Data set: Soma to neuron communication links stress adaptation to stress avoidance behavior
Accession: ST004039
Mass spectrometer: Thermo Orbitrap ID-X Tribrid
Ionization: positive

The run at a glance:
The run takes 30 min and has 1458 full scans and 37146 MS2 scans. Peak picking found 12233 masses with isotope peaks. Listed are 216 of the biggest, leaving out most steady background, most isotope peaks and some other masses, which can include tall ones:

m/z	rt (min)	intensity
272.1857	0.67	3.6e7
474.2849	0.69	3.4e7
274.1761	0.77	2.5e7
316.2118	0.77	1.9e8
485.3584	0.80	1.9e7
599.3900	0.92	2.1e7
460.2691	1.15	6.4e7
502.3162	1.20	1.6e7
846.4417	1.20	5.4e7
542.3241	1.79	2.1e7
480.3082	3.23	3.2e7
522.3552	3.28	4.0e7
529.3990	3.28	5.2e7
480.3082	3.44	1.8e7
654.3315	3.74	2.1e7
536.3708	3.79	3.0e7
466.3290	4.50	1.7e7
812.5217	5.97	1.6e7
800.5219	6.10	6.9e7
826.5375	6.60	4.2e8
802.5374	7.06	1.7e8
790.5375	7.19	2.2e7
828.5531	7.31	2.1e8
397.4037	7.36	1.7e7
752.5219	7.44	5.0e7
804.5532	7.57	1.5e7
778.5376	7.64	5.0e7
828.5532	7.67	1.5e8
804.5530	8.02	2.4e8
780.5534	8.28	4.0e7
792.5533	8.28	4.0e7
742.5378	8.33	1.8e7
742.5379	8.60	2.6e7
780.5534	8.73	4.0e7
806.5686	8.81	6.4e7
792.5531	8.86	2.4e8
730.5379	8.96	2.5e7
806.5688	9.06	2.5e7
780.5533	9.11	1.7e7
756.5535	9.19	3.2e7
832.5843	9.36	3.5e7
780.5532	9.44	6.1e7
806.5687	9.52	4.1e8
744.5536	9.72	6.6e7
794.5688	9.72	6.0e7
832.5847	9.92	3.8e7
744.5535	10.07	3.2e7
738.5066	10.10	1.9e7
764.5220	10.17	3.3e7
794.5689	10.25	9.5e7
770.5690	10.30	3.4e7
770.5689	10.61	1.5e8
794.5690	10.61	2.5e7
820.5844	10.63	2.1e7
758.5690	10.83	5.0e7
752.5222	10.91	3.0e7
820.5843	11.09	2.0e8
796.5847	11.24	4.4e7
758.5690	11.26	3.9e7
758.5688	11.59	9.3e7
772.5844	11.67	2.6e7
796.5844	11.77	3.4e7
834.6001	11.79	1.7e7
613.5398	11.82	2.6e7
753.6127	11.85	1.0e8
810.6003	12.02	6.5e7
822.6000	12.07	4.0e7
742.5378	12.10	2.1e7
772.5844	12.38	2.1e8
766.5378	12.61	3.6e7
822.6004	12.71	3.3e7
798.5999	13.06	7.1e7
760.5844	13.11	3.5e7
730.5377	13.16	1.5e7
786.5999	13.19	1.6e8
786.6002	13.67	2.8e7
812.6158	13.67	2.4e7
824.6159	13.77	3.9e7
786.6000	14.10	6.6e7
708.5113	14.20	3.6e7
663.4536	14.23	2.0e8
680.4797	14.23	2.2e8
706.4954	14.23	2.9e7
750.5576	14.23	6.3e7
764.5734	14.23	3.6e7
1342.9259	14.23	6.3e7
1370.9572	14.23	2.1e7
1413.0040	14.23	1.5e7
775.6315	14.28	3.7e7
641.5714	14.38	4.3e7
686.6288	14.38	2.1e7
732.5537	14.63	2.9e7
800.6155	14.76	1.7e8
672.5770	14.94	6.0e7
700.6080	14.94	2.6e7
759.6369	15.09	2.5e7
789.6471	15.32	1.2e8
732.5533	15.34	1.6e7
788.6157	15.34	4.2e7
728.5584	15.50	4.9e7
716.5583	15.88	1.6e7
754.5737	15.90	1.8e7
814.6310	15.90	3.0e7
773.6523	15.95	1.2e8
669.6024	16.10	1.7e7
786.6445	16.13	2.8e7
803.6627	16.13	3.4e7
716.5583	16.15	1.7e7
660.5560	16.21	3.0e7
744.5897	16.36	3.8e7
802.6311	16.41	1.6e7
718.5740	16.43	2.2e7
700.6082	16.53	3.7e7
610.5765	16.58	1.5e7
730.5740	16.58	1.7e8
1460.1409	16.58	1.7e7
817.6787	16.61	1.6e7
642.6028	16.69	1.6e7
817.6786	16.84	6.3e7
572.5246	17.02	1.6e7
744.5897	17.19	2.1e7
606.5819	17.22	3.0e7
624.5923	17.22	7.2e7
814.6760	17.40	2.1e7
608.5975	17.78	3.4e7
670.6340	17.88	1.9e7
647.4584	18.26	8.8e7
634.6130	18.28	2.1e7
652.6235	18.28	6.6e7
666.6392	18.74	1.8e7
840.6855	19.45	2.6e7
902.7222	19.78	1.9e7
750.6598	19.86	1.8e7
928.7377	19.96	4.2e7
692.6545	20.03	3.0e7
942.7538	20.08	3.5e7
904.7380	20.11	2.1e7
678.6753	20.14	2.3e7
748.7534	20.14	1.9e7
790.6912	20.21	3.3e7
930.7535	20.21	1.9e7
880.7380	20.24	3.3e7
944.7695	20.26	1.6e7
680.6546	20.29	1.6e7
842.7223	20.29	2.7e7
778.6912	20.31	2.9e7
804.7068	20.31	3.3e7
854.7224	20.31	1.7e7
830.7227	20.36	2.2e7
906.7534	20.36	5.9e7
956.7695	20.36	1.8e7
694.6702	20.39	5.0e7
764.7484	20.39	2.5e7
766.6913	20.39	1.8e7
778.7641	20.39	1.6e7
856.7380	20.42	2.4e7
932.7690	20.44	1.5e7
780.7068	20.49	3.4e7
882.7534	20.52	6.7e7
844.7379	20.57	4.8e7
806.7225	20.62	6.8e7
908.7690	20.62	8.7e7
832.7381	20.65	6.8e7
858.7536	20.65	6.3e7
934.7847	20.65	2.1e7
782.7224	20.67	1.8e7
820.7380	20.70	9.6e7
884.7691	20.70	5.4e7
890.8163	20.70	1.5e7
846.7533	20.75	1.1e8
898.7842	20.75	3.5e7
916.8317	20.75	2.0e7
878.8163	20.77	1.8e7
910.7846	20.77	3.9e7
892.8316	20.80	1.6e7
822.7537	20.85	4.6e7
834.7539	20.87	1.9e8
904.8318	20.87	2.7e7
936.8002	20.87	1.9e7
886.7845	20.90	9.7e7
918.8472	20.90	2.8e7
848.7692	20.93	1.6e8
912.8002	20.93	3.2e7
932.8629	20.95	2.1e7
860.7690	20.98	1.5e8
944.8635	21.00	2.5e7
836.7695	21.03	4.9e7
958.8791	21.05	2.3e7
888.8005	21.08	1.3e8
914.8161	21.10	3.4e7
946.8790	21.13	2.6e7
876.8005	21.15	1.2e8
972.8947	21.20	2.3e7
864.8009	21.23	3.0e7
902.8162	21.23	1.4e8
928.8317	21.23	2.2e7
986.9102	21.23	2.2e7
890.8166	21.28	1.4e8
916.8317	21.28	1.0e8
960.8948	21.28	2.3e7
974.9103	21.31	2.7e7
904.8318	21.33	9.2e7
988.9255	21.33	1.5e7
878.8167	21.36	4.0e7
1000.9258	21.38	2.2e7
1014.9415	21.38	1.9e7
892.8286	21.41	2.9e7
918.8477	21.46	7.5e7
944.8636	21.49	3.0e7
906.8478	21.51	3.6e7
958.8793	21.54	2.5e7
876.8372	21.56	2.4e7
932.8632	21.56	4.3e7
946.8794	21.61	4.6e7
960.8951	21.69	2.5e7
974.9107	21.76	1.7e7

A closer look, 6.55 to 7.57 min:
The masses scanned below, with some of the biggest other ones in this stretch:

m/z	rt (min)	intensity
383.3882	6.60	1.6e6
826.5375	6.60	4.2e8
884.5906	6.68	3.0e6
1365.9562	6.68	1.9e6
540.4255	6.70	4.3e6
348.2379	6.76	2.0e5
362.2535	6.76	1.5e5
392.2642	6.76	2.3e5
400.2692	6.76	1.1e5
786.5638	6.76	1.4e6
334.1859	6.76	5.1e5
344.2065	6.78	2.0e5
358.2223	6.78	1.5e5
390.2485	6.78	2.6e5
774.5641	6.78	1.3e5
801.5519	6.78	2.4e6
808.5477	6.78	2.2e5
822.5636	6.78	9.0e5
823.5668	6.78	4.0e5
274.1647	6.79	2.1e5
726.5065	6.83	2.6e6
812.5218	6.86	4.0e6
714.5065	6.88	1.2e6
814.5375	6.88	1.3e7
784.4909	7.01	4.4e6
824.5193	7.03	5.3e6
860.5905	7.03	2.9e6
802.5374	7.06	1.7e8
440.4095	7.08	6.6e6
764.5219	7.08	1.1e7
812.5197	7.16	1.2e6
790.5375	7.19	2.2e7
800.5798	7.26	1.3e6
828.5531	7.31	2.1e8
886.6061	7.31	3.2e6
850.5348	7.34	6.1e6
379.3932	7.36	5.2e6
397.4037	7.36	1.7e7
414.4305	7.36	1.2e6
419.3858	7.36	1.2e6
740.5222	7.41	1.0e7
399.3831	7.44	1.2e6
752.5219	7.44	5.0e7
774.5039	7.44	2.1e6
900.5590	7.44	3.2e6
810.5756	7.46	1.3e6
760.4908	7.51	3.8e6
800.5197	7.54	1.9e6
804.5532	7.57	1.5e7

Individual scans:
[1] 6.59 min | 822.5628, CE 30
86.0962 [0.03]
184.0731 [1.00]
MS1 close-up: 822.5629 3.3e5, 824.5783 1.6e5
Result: Ion formula probably C44H82NNaO9P+. Another ion of the same compound would help confirm this.

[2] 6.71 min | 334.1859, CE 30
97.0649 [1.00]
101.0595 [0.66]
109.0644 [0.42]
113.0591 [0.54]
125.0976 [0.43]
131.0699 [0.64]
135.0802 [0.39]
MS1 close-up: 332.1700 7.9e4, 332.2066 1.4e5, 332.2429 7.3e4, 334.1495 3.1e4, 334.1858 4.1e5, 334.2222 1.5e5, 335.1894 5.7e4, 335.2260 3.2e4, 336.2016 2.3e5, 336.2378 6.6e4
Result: The ion is C15H28NO7+.

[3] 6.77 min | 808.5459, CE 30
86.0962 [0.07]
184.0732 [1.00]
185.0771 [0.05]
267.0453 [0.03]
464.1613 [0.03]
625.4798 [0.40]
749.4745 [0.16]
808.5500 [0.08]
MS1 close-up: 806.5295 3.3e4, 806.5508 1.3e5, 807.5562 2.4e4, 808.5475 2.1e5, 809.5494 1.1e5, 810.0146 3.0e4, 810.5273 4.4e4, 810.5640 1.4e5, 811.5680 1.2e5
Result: Ion formula probably C43H80NNaO9P+. Another ion of the same compound would help confirm this.

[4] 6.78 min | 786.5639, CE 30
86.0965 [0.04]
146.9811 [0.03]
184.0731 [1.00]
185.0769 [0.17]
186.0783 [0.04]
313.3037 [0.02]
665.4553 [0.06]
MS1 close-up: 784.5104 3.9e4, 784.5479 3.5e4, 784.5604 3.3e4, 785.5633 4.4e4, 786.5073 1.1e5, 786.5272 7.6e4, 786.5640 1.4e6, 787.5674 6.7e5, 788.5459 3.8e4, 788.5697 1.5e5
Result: Ion formula probably C43H81NO9P+.

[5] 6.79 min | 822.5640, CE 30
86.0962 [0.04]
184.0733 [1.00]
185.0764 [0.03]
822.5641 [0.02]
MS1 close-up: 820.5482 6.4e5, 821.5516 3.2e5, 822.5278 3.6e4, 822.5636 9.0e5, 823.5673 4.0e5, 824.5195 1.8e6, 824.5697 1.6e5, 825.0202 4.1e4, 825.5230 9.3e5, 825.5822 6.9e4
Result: C46H81NO9P+; most likely C46H80NO9P as [M+H]+. No structure assigned.

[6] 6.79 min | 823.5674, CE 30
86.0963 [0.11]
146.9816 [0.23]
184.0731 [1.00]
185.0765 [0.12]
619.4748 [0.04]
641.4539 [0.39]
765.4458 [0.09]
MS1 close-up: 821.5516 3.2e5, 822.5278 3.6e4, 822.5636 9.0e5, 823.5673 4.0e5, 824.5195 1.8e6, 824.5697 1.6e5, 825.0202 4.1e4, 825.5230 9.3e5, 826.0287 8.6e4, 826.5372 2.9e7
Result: Probably PC 38:6;O, C46H80NO9P, as [M+H]+. The selected precursor is its M+1 isotope peak.

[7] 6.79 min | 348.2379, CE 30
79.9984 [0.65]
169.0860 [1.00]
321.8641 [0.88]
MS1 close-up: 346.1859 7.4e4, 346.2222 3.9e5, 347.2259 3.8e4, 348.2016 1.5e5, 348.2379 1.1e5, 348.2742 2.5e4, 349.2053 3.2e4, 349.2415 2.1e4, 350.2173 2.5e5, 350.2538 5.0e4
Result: Ion formula probably C17H34NO6+. The spectrum may be mixed.

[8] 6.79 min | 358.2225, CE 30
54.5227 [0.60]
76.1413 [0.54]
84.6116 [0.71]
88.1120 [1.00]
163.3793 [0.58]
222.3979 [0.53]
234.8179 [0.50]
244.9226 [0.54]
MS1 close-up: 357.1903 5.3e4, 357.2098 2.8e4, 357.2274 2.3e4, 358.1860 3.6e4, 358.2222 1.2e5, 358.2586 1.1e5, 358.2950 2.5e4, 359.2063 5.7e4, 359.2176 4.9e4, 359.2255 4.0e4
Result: Ion formula probably C18H32NO6+. A better scan would help confirm this. Some main peaks are unassigned, so the spectrum may be mixed. The spectrum may be mixed.

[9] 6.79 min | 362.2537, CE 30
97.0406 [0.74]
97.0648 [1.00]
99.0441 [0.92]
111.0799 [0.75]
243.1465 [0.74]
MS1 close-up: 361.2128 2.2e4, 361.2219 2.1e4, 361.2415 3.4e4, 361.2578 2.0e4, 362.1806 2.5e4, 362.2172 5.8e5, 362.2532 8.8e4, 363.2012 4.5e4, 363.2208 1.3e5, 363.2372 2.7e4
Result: Ion formula probably C18H36NO6+. A better scan would help confirm this. The spectrum may be mixed.

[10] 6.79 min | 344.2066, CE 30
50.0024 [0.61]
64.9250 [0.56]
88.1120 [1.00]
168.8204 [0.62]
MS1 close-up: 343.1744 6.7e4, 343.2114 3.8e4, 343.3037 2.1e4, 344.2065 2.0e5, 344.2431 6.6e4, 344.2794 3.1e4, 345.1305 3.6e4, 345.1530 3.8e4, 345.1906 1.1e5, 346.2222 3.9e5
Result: Ion formula probably C17H30NO6+. Another ion of the same compound would help confirm this.

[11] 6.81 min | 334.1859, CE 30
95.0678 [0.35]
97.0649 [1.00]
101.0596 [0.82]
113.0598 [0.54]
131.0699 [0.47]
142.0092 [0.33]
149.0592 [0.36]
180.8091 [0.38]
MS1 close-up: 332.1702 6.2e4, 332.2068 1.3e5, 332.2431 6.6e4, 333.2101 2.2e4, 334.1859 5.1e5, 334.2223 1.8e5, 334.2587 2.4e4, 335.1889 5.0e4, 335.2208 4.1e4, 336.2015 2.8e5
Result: Ion formula probably C15H28NO7+. A better scan would help confirm this.

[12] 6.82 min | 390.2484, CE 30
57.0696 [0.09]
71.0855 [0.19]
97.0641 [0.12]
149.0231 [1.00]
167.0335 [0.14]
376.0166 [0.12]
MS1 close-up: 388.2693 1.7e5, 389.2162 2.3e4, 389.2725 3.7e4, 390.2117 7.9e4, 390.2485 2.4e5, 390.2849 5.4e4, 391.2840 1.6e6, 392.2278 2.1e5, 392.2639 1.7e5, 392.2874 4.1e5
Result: Low-mass fragments fit 71.0855 C5H11+, 57.0696 C4H9+.

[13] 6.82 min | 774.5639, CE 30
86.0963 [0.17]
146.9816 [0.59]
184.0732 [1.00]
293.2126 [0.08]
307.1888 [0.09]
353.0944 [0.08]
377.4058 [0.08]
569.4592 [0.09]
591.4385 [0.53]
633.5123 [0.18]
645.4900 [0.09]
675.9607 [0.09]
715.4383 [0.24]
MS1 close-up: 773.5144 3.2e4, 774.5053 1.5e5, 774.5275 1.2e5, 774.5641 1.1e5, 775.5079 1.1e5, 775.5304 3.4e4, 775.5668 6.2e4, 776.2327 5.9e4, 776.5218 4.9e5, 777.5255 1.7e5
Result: Assigned ions: 591.4385 C32H64O7P+, 184.0732 C5H15NO4P+. C42H81NO9P+; most likely C42H80NO9P as [M+H]+. No structure assigned. Likely class: Glycerophospholipids. The spectrum may be mixed.

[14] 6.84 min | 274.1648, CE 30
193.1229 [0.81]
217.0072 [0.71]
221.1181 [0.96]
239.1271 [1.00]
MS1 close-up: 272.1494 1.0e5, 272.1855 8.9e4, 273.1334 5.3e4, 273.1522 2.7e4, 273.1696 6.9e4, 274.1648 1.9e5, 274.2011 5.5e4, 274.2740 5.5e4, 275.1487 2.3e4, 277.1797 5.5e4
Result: Losses from the precursor: H2O + NH3 to 239.1271. Ion formula probably C13H24NO5+.

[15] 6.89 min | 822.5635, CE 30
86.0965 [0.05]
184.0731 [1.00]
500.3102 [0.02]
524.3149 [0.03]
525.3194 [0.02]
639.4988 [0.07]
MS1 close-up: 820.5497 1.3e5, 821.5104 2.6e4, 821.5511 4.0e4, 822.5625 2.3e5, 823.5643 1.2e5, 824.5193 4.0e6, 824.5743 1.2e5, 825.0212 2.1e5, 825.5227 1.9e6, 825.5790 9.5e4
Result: Assigned product ions: 184.0731 C5H15NO4P+, 86.0965 C5H12N+. C46H81NO9P+; most likely C46H80NO9P as [M+H]+. No structure assigned. Likely class: Glycerophospholipids.

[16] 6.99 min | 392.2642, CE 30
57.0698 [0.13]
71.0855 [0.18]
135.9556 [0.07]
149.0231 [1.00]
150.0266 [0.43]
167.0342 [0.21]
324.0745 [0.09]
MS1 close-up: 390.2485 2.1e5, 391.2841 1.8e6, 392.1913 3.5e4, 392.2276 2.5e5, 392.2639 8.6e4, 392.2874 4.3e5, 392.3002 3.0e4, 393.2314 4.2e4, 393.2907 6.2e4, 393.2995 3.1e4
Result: Low-mass fragments fit 71.0855 C5H11+, 57.0698 C4H9+. The spectrum may be mixed.

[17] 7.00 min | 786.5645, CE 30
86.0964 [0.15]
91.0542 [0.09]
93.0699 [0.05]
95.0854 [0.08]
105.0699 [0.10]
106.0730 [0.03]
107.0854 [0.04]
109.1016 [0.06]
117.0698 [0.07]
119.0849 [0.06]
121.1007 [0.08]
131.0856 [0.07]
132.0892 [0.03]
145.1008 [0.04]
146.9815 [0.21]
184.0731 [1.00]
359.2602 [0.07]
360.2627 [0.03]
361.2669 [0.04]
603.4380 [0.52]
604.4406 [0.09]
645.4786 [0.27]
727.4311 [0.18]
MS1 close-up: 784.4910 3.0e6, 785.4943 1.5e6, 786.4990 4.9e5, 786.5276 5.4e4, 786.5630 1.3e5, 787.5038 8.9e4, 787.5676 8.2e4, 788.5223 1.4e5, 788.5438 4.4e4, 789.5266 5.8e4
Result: Assigned ions: 603.4380 C33H64O7P+, 184.0731 C5H15NO4P+, 86.0964 C5H12N+. Ion formula probably C43H81NO9P+. The spectrum may be mixed.

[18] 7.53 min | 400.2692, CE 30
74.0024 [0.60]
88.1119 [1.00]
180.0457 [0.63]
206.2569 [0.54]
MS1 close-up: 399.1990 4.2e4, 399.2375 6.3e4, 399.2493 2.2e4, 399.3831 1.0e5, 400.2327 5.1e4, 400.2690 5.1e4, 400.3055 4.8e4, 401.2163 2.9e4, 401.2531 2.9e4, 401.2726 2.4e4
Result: Ion formula probably C21H38NO6+. A better scan would help confirm this. The spectrum may be mixed.

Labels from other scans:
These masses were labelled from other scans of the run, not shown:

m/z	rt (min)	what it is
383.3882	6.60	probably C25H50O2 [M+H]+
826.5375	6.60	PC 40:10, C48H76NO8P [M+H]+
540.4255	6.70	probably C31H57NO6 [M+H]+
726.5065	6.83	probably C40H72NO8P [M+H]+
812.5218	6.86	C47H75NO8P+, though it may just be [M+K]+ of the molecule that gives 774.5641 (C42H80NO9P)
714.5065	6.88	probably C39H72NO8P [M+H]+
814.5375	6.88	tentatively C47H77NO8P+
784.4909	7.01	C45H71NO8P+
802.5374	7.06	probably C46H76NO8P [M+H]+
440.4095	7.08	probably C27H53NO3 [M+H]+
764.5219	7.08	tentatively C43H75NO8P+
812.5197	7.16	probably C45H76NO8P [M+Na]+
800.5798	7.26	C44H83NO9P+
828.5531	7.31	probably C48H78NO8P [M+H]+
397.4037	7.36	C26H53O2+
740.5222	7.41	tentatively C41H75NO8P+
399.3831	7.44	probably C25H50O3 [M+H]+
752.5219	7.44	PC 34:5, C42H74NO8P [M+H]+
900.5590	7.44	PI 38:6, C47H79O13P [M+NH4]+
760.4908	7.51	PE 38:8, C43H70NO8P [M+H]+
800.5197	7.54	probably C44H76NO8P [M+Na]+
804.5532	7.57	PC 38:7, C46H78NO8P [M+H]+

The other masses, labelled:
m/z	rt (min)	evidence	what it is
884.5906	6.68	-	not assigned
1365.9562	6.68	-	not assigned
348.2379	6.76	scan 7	tentatively C17H34NO6+ (the spectrum may be mixed)
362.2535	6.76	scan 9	tentatively C18H36NO6+ (the spectrum may be mixed)
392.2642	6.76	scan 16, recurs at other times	not assigned (perhaps background, or a peak's tail)
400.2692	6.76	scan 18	tentatively C21H38NO6+ (the spectrum may be mixed)
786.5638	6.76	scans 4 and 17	tentatively C43H81NO9P+
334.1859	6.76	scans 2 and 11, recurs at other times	C15H28NO7+ (perhaps background, or a peak's tail)
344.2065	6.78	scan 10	tentatively C17H30NO6+
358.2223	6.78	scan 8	tentatively C18H32NO6+ (the spectrum may be mixed)
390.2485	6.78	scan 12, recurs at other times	not assigned (perhaps background, or a peak's tail)
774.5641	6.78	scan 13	probably C42H80NO9P [M+H]+ (the spectrum may be mixed)
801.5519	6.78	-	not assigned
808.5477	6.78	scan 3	tentatively C43H80NNaO9P+
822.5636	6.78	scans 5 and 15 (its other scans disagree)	probably C46H80NO9P [M+H]+
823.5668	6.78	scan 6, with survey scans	probably an isotope peak of 822.5636
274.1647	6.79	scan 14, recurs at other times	tentatively C13H24NO5+ (perhaps background, or a peak's tail)
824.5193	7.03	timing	probably [M+Na]+ of the molecule that gives 802.5374 (C46H76NO8P)
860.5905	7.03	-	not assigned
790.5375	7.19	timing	probably [M+H]+ of the molecule that gives 812.5197 (C45H76NO8P)
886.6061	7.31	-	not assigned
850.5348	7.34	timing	probably [M+Na]+ of the molecule that gives 828.5531 (C48H78NO8P)
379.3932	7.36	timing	probably [M+H-H2O]+ of the molecule that gives 397.4037 (C26H52O2)
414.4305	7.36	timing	probably [M+NH4]+ of the molecule that gives 397.4037 (C26H52O2)
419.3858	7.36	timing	probably [M+Na]+ of the molecule that gives 397.4037 (C26H52O2)
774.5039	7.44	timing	probably [M+Na]+ of the molecule that gives 752.5219 (PC 34:5)
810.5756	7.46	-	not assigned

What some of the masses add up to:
- At 7.06 min, 2 masses probably come from one molecule, C46H76NO8P: 802.5374 [M+H]+ and 824.5193 [M+Na]+.
- At 7.16 min, 2 masses probably come from one molecule, C45H76NO8P: 812.5197 [M+Na]+ and 790.5375 [M+H]+.
- At 7.31 min, 2 masses probably come from one molecule, C48H78NO8P: 828.5531 [M+H]+ and 850.5348 [M+Na]+.
- At 7.36 min, 4 masses probably come from one molecule, C26H52O2: 397.4037 [M+H]+, 419.3858 [M+Na]+, 414.4305 [M+NH4]+ and 379.3932 [M+H-H2O]+.
- At 7.44 min, 2 masses probably come from one molecule, PC 34:5 (C42H74NO8P): 752.5219 [M+H]+ and 774.5039 [M+Na]+.